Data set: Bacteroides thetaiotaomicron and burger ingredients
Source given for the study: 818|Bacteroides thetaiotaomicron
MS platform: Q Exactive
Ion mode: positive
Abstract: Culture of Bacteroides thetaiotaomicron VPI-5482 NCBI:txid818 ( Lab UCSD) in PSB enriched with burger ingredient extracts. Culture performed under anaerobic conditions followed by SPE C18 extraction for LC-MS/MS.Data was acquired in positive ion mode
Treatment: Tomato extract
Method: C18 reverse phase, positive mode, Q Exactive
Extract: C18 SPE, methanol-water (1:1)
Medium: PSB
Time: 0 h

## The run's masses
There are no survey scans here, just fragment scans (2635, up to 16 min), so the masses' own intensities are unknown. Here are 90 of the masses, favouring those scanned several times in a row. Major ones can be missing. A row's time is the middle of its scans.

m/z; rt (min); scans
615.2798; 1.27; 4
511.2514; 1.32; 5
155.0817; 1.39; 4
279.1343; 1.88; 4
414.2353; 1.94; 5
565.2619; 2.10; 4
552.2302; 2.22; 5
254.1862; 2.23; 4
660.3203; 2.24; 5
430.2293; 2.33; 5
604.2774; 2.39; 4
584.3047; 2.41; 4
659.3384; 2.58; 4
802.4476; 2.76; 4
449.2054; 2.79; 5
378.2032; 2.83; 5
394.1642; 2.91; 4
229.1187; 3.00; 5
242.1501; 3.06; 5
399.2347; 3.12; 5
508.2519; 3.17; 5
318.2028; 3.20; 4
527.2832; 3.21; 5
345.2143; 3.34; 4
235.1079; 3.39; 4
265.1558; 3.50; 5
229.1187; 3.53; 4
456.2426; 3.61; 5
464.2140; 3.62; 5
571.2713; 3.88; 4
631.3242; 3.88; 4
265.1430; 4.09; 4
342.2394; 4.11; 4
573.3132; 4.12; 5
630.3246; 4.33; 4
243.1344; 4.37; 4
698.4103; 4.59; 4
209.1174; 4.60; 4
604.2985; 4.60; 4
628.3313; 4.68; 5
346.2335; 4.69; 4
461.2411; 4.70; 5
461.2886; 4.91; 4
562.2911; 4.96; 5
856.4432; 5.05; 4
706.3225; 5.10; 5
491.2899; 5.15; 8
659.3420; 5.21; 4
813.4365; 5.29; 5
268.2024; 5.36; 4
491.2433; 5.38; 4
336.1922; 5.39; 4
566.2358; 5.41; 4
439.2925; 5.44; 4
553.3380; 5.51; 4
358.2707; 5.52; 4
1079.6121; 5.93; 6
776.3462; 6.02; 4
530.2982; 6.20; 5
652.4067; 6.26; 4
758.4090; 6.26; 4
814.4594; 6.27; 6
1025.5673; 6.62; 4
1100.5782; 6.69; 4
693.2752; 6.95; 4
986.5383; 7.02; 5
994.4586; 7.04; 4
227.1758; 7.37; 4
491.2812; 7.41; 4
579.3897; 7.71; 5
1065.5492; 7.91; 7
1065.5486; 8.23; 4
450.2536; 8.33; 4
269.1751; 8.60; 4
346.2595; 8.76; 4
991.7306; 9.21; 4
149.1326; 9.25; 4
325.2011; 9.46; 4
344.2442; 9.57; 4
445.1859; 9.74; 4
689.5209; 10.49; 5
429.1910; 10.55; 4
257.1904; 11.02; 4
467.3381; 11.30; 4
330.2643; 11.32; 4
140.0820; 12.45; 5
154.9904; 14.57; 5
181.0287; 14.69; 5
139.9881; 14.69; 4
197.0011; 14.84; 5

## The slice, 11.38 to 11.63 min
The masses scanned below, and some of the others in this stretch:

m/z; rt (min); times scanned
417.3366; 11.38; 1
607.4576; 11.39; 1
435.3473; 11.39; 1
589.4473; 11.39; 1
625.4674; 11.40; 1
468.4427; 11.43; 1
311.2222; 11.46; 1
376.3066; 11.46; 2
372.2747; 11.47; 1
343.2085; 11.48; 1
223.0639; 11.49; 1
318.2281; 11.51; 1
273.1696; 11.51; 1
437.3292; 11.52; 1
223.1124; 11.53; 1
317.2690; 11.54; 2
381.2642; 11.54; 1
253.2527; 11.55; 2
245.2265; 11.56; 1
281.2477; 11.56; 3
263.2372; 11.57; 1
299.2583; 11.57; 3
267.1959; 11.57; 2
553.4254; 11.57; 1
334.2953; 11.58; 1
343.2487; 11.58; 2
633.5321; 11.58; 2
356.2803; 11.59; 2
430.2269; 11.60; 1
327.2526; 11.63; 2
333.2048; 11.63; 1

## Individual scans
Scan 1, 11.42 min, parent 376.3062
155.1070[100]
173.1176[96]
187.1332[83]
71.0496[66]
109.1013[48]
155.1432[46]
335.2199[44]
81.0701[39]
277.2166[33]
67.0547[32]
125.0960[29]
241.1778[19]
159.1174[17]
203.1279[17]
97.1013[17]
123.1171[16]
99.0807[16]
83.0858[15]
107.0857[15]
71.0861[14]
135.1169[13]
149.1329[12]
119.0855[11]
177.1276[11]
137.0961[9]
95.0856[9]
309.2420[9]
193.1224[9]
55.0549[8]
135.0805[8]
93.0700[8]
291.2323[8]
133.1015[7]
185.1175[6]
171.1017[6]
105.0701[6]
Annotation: Likely formula C20H38O5 ([M+NH4]+, ion C20H42NO5+). (p = 0.88). Class: Fatty Acyls.
Peak formulas, by exact mass: 55.0549 C4H7+; 67.0547 C5H7+; 71.0496 C4H7O+; 71.0861 C5H11+; 81.0701 C6H9+; 83.0858 C6H11+; 93.0700 C7H9+; 95.0856 C7H11+; 97.1013 C7H13+; 99.0807 C6H11O+; 105.0701 C8H9+; 107.0857 C8H11+; 109.1013 C8H13+; 119.0855 C9H11+; 123.1171 C9H15+; 125.0960 C8H13O+; 133.1015 C10H13+; 135.0805 C9H11O+; 135.1169 C10H15+; 137.0961 C9H13O+; 149.1329 C11H17+; 155.1070 C9H15O2+; 155.1432 C10H19O+; 159.1174 C12H15+; 171.1017 C9H15O3+; 173.1176 C9H17O3+; 177.1276 C12H17O+; 185.1175 C10H17O3+; 187.1332 C10H19O3+; 193.1224 C12H17O2+; 203.1279 C10H19O4+; 277.2166 C18H29O2+; 291.2323 C19H31O2+; 309.2420 C19H33O3+

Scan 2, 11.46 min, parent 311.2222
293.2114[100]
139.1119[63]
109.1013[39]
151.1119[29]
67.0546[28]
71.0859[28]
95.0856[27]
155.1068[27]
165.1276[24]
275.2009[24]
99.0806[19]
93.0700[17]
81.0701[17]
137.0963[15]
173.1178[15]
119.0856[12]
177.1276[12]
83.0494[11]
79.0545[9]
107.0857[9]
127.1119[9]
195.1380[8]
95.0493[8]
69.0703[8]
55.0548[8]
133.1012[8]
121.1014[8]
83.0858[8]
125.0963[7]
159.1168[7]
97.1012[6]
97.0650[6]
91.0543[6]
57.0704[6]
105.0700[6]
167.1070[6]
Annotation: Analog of FA 18:3;O; mass difference +15.9949, +O. Formula C18H30O4, [M+H]+. The link is tentative.
Peak formulas, by exact mass: 55.0548 C4H7+; 57.0704 C4H9+; 67.0546 C5H7+; 69.0703 C5H9+; 71.0859 C5H11+; 79.0545 C6H7+; 81.0701 C6H9+; 83.0494 C5H7O+; 83.0858 C6H11+; 91.0543 C7H7+; 93.0700 C7H9+; 95.0493 C6H7O+; 95.0856 C7H11+; 97.0650 C6H9O+; 97.1012 C7H13+; 99.0806 C6H11O+; 105.0700 C8H9+; 107.0857 C8H11+; 109.1013 C8H13+; 119.0856 C9H11+; 121.1014 C9H13+; 125.0963 C8H13O+; 133.1012 C10H13+; 137.0963 C9H13O+; 139.1119 C9H15O+; 151.1119 C10H15O+; 159.1168 C12H15+; 165.1276 C11H17O+; 167.1070 C10H15O2+; 177.1276 C12H17O+; 195.1380 C12H19O2+; 293.2114 C18H29O3+

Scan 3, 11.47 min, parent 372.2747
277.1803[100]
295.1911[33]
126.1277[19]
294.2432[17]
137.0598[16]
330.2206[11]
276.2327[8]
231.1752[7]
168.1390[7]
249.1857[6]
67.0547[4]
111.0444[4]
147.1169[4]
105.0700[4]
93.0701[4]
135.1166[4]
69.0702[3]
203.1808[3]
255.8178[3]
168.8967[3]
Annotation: Tentative composition C20H38NO5+. Another ion of the same compound would help confirm this. (p = 0.52).
Peak formulas, by exact mass: 67.0547 C5H7+; 111.0444 C6H7O2+; 126.1277 C8H16N+; 137.0598 C8H9O2+; 147.1169 C11H15+; 168.1390 C10H18NO+; 276.2327 C18H30NO+; 277.1803 C17H25O3+; 294.2432 C18H32NO2+; 295.1911 C17H27O4+

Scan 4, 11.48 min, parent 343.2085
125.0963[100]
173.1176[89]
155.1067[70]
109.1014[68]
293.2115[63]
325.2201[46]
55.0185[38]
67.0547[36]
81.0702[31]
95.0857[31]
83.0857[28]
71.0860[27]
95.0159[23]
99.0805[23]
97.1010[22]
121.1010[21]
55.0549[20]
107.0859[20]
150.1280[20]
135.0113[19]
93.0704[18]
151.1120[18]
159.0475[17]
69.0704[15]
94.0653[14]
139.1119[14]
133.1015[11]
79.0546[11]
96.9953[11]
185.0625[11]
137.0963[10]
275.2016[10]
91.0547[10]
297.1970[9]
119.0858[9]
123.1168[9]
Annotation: Small ions: 173.1176 C9H17O3+, 151.1120 C10H15O+, 139.1119 C9H15O+, 137.0963 C9H13O+, 133.1015 C10H13+, 125.0963 C8H13O+, 123.1168 C9H15+, 121.1010 C9H13+, 119.0858 C9H11+, 109.1014 C8H13+, 107.0859 C8H11+, 99.0805 C6H11O+, 97.1010 C7H13+, 95.0857 C7H11+, 94.0653 C6H8N+, 93.0704 C7H9+, 91.0547 C7H7+, 83.0857 C6H11+, 81.0702 C6H9+, 79.0546 C6H7+, 71.0860 C5H11+, 69.0704 C5H9+, 67.0547 C5H7+, 55.0549 C4H7+, 55.0185 C3H3O+.

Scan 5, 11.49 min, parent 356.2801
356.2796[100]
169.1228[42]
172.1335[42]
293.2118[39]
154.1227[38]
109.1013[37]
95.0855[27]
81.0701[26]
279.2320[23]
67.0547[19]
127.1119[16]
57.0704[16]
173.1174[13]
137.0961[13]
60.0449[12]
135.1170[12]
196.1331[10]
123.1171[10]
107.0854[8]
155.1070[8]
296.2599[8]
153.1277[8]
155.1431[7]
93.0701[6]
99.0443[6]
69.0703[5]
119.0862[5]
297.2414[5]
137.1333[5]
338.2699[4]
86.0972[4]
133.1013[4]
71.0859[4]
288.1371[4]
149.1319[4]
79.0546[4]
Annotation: Composition C20H38NO4+; not identified further. A better scan would help confirm this. (p = 0.90).
Peak formulas, by exact mass: 57.0704 C4H9+; 60.0449 C2H6NO+; 67.0547 C5H7+; 69.0703 C5H9+; 71.0859 C5H11+; 79.0546 C6H7+; 81.0701 C6H9+; 86.0972 C5H12N+; 93.0701 C7H9+; 95.0855 C7H11+; 99.0443 C5H7O2+; 107.0854 C8H11+; 109.1013 C8H13+; 119.0862 C9H11+; 123.1171 C9H15+; 127.1119 C8H15O+; 133.1013 C10H13+; 135.1170 C10H15+; 137.0961 C9H13O+; 137.1333 C10H17+; 149.1319 C11H17+; 153.1277 C10H17O+; 154.1227 C9H16NO+; 155.1070 C9H15O2+; 155.1431 C10H19O+; 169.1228 C10H17O2+; 172.1335 C9H18NO2+; 173.1174 C9H17O3+; 196.1331 C11H18NO2+; 279.2320 C18H31O2+; 293.2118 C18H29O3+; 296.2599 C18H34NO2+; 338.2699 C20H36NO3+; 356.2796 C20H38NO4+ (precursor)

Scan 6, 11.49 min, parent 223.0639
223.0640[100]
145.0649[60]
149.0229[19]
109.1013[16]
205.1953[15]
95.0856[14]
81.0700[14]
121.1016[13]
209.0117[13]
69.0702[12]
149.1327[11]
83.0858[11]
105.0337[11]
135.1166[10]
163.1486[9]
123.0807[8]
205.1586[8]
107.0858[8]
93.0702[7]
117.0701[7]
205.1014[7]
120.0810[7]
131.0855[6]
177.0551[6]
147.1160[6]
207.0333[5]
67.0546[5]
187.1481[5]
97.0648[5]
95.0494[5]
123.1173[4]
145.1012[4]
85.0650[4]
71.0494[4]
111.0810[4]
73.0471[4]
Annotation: Small ions: 131.0855 C10H11+, 120.0810 C8H10N+, 117.0701 C9H9+, 111.0810 C7H11O+, 107.0858 C8H11+, 97.0648 C6H9O+, 95.0856 C7H11+, 95.0494 C6H7O+, 93.0702 C7H9+, 85.0650 C5H9O+, 83.0858 C6H11+, 81.0700 C6H9+, 71.0494 C4H7O+, 69.0702 C5H9+, 67.0546 C5H7+.

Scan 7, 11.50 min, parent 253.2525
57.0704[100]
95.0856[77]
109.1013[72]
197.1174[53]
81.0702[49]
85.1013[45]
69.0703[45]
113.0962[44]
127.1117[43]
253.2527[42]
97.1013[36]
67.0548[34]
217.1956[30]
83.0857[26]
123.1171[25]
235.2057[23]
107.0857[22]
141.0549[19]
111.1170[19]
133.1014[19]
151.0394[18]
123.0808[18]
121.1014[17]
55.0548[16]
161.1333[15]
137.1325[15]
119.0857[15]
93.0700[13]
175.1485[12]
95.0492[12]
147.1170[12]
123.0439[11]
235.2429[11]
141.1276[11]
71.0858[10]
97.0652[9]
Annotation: Composition C17H33O+; not identified further. (p = 0.98).
Peak formulas, by exact mass: 55.0548 C4H7+; 57.0704 C4H9+; 67.0548 C5H7+; 69.0703 C5H9+; 71.0858 C5H11+; 81.0702 C6H9+; 83.0857 C6H11+; 85.1013 C6H13+; 93.0700 C7H9+; 95.0856 C7H11+; 97.0652 C6H9O+; 97.1013 C7H13+; 107.0857 C8H11+; 109.1013 C8H13+; 111.1170 C8H15+; 113.0962 C7H13O+; 121.1014 C9H13+; 123.1171 C9H15+; 127.1117 C8H15O+; 137.1325 C10H17+; 141.1276 C9H17O+; 235.2429 C17H31+; 253.2527 C17H33O+ (precursor)

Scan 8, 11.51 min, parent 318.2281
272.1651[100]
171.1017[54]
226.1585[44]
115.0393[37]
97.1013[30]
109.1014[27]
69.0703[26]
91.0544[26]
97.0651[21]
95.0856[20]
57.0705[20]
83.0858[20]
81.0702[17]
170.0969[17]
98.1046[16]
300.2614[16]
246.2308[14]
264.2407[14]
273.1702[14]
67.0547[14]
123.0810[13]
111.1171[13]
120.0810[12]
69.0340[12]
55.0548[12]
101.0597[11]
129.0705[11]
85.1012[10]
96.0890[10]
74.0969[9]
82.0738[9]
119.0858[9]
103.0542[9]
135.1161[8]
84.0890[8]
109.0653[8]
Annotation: Small ions: 171.1017 C9H15O3+, 115.0393 C5H7O3+, 111.1171 C8H15+, 109.1014 C8H13+, 109.0653 C7H9O+, 103.0542 C8H7+, 101.0597 C5H9O2+, 97.1013 C7H13+, 97.0651 C6H9O+, 95.0856 C7H11+, 91.0544 C7H7+, 85.1012 C6H13+, 83.0858 C6H11+, 81.0702 C6H9+, 74.0969 C4H12N+, 69.0703 C5H9+, 69.0340 C4H5O+, 67.0547 C5H7+, 57.0705 C4H9+, 55.0548 C4H7+. Commonly read as 91.0544 (benzyl or tropylium), though other structures fit.

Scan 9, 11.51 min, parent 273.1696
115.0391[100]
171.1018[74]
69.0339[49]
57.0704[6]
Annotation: Tentatively dibutyl oxolane-2,5-dicarboxylate, CCCCOC(=O)C1CCC(C(=O)OCCCC)O1 (C14H24O5, [M+H]+). (p = 0.55).
Possible structures for C14H24O5 [M+H]+ (probability): 0.55 dibutyl oxolane-2,5-dicarboxylate, CCCCOC(=O)C1CCC(C(=O)OCCCC)O1; 0.06 bis(2-methylpropyl) oxolane-2,5-dicarboxylate, CC(C)COC(=O)C1CCC(C(=O)OCC(C)C)O1; 0.39 something else
Peak formulas, by exact mass: 57.0704 C4H9+; 69.0339 C4H5O+; 115.0391 C5H7O3+; 171.1018 C9H15O3+

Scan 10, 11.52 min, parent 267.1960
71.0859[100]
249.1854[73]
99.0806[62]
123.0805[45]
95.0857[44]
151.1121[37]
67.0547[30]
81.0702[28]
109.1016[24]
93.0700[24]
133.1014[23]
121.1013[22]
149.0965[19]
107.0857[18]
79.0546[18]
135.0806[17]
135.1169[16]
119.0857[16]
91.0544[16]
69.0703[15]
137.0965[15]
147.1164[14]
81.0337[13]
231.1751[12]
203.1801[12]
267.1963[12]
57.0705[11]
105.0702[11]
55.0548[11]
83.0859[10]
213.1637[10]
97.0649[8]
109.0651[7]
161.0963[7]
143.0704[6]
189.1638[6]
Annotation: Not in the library, but it fragments like FA 18:2;O offset by -30.0470 = -C2H6. Likely C16H26O3, observed as [M+H]+. The link is tentative.
Peak formulas, by exact mass: 55.0548 C4H7+; 57.0705 C4H9+; 67.0547 C5H7+; 69.0703 C5H9+; 71.0859 C5H11+; 79.0546 C6H7+; 81.0337 C5H5O+; 81.0702 C6H9+; 83.0859 C6H11+; 91.0544 C7H7+; 93.0700 C7H9+; 95.0857 C7H11+; 97.0649 C6H9O+; 99.0806 C6H11O+; 105.0702 C8H9+; 107.0857 C8H11+; 109.1016 C8H13+; 119.0857 C9H11+; 121.1013 C9H13+; 123.0805 C8H11O+; 133.1014 C10H13+; 135.0806 C9H11O+; 135.1169 C10H15+; 137.0965 C9H13O+; 147.1164 C11H15+; 151.1121 C10H15O+; 203.1801 C15H23+; 213.1637 C16H21+; 231.1751 C16H23O+; 249.1854 C16H25O2+; 267.1963 C16H27O3+ (precursor)

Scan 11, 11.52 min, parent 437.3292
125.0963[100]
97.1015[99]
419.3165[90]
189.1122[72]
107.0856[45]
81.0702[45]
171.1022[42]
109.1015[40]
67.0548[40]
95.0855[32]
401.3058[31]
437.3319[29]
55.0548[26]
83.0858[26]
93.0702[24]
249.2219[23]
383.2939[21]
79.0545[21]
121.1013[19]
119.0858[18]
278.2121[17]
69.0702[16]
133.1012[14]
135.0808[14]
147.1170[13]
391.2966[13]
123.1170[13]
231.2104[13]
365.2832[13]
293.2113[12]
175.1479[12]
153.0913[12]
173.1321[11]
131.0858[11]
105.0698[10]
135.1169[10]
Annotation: Small ions: 173.1321 C13H17+, 171.1022 C9H15O3+, 153.0913 C9H13O2+, 147.1170 C11H15+, 135.1169 C10H15+, 135.0808 C9H11O+, 133.1012 C10H13+, 131.0858 C10H11+, 125.0963 C8H13O+, 123.1170 C9H15+, 121.1013 C9H13+, 119.0858 C9H11+, 109.1015 C8H13+, 107.0856 C8H11+, 105.0698 C8H9+, 97.1015 C7H13+, 95.0855 C7H11+, 93.0702 C7H9+, 83.0858 C6H11+, 81.0702 C6H9+, 79.0545 C6H7+, 69.0702 C5H9+, 67.0548 C5H7+, 55.0548 C4H7+.

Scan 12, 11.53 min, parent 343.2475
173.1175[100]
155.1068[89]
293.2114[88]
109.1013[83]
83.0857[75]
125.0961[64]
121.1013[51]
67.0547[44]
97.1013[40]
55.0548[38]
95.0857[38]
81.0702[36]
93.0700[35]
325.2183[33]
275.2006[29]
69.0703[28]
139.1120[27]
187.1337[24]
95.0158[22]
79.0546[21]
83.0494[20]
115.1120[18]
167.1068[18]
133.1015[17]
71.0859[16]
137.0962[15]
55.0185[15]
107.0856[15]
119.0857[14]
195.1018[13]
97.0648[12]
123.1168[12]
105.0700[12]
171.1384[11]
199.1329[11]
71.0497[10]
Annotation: Likely formula C19H34O5 ([M+H]+, ion C19H35O5+). A better scan would help confirm this. (p = 0.85).
Peak formulas, by exact mass: 55.0185 C3H3O+; 55.0548 C4H7+; 67.0547 C5H7+; 69.0703 C5H9+; 71.0497 C4H7O+; 71.0859 C5H11+; 79.0546 C6H7+; 81.0702 C6H9+; 83.0494 C5H7O+; 83.0857 C6H11+; 93.0700 C7H9+; 95.0857 C7H11+; 97.0648 C6H9O+; 97.1013 C7H13+; 105.0700 C8H9+; 107.0856 C8H11+; 109.1013 C8H13+; 115.1120 C7H15O+; 119.0857 C9H11+; 121.1013 C9H13+; 123.1168 C9H15+; 125.0961 C8H13O+; 133.1015 C10H13+; 137.0962 C9H13O+; 139.1120 C9H15O+; 155.1068 C9H15O2+; 167.1068 C10H15O2+; 171.1384 C10H19O2+; 173.1175 C9H17O3+; 187.1337 C10H19O3+; 199.1329 C11H19O3+; 275.2006 C18H27O2+; 293.2114 C18H29O3+

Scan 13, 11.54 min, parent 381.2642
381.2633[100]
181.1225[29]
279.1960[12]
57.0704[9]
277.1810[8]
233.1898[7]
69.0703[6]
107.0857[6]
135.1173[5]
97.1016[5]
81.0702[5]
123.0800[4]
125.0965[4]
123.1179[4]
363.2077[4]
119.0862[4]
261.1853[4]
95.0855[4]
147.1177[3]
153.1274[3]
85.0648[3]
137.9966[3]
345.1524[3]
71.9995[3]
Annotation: Tentative composition C22H37O5+. (p = 0.69).
Peak formulas, by exact mass: 57.0704 C4H9+; 69.0703 C5H9+; 81.0702 C6H9+; 85.0648 C5H9O+; 95.0855 C7H11+; 97.1016 C7H13+; 107.0857 C8H11+; 119.0862 C9H11+; 123.0800 C8H11O+; 123.1179 C9H15+; 125.0965 C8H13O+; 135.1173 C10H15+; 147.1177 C11H15+; 153.1274 C10H17O+; 181.1225 C11H17O2+; 233.1898 C16H25O+; 261.1853 C17H25O2+; 277.1810 C17H25O3+; 279.1960 C17H27O3+; 381.2633 C22H37O5+ (precursor)

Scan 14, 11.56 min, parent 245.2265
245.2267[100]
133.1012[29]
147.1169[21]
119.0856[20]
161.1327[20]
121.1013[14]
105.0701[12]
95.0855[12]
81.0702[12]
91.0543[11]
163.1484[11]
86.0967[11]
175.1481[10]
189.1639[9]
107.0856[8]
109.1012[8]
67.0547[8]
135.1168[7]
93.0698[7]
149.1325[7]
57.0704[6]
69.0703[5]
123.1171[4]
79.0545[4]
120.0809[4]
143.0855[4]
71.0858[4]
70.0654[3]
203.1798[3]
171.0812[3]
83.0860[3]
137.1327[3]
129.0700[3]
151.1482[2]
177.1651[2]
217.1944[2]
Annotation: Losses from the precursor: C3H6 to 203.1798, C4H8 to 189.1639. Small ions: 163.1484 C12H19+, 161.1327 C12H17+, 151.1482 C11H19+, 149.1325 C11H17+, 147.1169 C11H15+, 137.1327 C10H17+, 135.1168 C10H15+, 133.1012 C10H13+, 123.1171 C9H15+, 121.1013 C9H13+, 119.0856 C9H11+, 109.1012 C8H13+, 107.0856 C8H11+, 105.0701 C8H9+, 95.0855 C7H11+, 93.0698 C7H9+, 91.0543 C7H7+, 83.0860 C6H11+, 81.0702 C6H9+, 79.0545 C6H7+, 71.0858 C5H11+, 69.0703 C5H9+, 67.0547 C5H7+, 57.0704 C4H9+. Commonly read as 91.0543 (benzyl or tropylium), though other structures fit.

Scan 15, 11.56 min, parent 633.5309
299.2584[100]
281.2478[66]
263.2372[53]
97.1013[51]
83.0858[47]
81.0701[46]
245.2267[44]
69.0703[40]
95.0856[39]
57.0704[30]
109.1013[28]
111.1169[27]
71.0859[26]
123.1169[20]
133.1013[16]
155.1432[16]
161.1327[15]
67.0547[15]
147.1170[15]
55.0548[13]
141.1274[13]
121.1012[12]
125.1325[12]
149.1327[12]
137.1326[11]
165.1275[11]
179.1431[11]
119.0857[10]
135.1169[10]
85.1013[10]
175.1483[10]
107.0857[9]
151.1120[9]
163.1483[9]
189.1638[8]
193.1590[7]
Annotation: Composition C36H73O8+; not identified further. (p = 0.99).
Peak formulas, by exact mass: 55.0548 C4H7+; 57.0704 C4H9+; 67.0547 C5H7+; 69.0703 C5H9+; 71.0859 C5H11+; 81.0701 C6H9+; 83.0858 C6H11+; 85.1013 C6H13+; 95.0856 C7H11+; 97.1013 C7H13+; 107.0857 C8H11+; 109.1013 C8H13+; 111.1169 C8H15+; 119.0857 C9H11+; 121.1012 C9H13+; 123.1169 C9H15+; 125.1325 C9H17+; 133.1013 C10H13+; 135.1169 C10H15+; 137.1326 C10H17+; 141.1274 C9H17O+; 147.1170 C11H15+; 149.1327 C11H17+; 151.1120 C10H15O+; 155.1432 C10H19O+; 161.1327 C12H17+; 163.1483 C12H19+; 165.1275 C11H17O+; 175.1483 C13H19+; 179.1431 C12H19O+; 189.1638 C14H21+; 193.1590 C13H21O+; 245.2267 C18H29+; 263.2372 C18H31O+; 281.2478 C18H33O2+; 299.2584 C18H35O3+

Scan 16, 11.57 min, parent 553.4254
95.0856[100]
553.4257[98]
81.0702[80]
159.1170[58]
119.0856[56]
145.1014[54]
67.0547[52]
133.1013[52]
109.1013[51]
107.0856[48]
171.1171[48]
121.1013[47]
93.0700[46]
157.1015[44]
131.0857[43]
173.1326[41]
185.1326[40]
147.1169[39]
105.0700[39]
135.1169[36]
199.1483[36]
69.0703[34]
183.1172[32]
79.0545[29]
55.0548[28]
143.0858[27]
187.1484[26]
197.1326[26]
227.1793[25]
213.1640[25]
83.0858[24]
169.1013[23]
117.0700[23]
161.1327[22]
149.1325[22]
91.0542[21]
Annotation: Tentative composition C36H57O4+. (p = 0.52).
Peak formulas, by exact mass: 55.0548 C4H7+; 67.0547 C5H7+; 69.0703 C5H9+; 79.0545 C6H7+; 81.0702 C6H9+; 83.0858 C6H11+; 91.0542 C7H7+; 93.0700 C7H9+; 95.0856 C7H11+; 105.0700 C8H9+; 107.0856 C8H11+; 109.1013 C8H13+; 117.0700 C9H9+; 119.0856 C9H11+; 121.1013 C9H13+; 131.0857 C10H11+; 133.1013 C10H13+; 135.1169 C10H15+; 143.0858 C11H11+; 145.1014 C11H13+; 147.1169 C11H15+; 149.1325 C11H17+; 157.1015 C12H13+; 159.1170 C12H15+; 161.1327 C12H17+; 169.1013 C13H13+; 171.1171 C13H15+; 173.1326 C13H17+; 183.1172 C14H15+; 185.1326 C14H17+; 187.1484 C14H19+; 197.1326 C15H17+; 199.1483 C15H19+; 213.1640 C16H21+; 227.1793 C17H23+; 553.4257 C36H57O4+ (precursor)

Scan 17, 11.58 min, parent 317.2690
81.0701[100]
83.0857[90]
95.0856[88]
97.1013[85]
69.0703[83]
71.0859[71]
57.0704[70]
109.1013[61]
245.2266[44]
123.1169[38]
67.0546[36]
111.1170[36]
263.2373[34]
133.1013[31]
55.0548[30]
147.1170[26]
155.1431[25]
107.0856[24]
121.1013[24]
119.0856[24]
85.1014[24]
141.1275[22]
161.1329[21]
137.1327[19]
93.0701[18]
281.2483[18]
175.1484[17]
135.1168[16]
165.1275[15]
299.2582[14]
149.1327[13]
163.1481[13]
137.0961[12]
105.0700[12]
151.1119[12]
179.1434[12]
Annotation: Formula C18H36O4, ion [M+H]+. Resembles 9,10-Dihydroxystearic acid (CCCCCCCCC(O)C(O)CCCCCCCC(=O)O) but not peak for peak; possibly an isomer. Lipid shorthand: FA 18:0;O2. Chain isomers are possible.
Peak formulas, by exact mass: 55.0548 C4H7+; 57.0704 C4H9+; 67.0546 C5H7+; 69.0703 C5H9+; 71.0859 C5H11+; 81.0701 C6H9+; 83.0857 C6H11+; 95.0856 C7H11+; 97.1013 C7H13+; 109.1013 C8H13+; 263.2373 C18H31O+

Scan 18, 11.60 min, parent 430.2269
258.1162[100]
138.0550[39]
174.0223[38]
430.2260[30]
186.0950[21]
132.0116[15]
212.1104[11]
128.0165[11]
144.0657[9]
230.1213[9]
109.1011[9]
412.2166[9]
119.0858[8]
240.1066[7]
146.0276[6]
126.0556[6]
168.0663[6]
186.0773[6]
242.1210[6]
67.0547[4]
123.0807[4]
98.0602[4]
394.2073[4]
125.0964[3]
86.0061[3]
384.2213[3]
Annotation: Tentative composition C21H36NO6S+. (p = 0.64).
Peak formulas, by exact mass: 67.0547 C5H7+; 98.0602 C5H8NO+; 109.1011 C8H13+; 119.0858 C9H11+; 123.0807 C8H11O+; 126.0556 C6H8NO2+; 128.0165 C5H6NOS+; 132.0116 C4H6NO2S+; 138.0550 C7H8NO2+; 144.0657 C6H10NO3+; 146.0276 C5H8NO2S+; 168.0663 C8H10NO3+; 174.0223 C6H8NO3S+; 186.0773 C8H12NO4+; 186.0950 C9H16NOS+; 212.1104 C11H18NOS+; 230.1213 C11H20NO2S+; 240.1066 C12H18NO2S+; 242.1210 C12H20NO2S+; 258.1162 C12H20NO3S+; 412.2166 C21H34NO5S+; 430.2260 C21H36NO6S+ (precursor)

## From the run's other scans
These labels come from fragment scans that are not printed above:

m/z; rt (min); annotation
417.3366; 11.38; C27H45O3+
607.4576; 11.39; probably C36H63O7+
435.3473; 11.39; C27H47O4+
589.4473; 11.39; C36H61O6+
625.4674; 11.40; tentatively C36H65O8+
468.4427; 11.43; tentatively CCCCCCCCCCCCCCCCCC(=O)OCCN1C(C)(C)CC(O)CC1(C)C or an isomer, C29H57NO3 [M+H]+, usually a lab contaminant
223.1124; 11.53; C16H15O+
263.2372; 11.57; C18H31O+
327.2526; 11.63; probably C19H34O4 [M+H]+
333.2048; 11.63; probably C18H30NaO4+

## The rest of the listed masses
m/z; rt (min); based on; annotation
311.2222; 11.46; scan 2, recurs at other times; probably C18H30O4 [M+H]+ (perhaps background, or a peak's tail)
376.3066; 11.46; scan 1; probably C20H38O5 [M+NH4]+
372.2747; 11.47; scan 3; tentatively C20H38NO5+
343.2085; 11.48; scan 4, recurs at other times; not assigned (perhaps background, or a peak's tail)
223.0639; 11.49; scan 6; not assigned
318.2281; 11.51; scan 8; not assigned
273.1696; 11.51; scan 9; tentatively dibutyl oxolane-2,5-dicarboxylate, C14H24O5 [M+H]+
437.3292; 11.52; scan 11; not assigned
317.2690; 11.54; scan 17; tentatively 9,10-Dihydroxystearic acid or an isomer, C18H36O4 [M+H]+
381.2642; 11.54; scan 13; tentatively C22H37O5+
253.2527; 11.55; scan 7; C17H33O+
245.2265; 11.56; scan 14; not assigned
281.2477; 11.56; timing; probably [M+H-2H2O]+ of the molecule that gives 317.2690 (tentatively 9,10-Dihydroxystearic acid or an isomer)
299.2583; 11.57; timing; probably [M+H-H2O]+ of the molecule that gives 317.2690 (tentatively 9,10-Dihydroxystearic acid or an isomer)
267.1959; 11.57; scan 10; probably C16H26O3 [M+H]+
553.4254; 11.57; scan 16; tentatively C36H57O4+
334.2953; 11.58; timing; probably [M+NH4]+ of the molecule that gives 317.2690 (tentatively 9,10-Dihydroxystearic acid or an isomer)
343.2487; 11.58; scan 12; probably C19H34O5 [M+H]+
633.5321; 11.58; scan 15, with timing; probably [2M+H]+ of the molecule that gives 317.2690 (tentatively 9,10-Dihydroxystearic acid or an isomer)
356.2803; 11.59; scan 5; probably C20H38NO4+
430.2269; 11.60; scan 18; tentatively C21H36NO6S+

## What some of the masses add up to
- At 11.54 min, 5 masses probably come from one molecule, tentatively 9,10-Dihydroxystearic acid or an isomer (C18H36O4): 317.2690 [M+H]+, 334.2953 [M+NH4]+, 299.2583 [M+H-H2O]+, 281.2477 [M+H-2H2O]+ and 633.5321 [2M+H]+.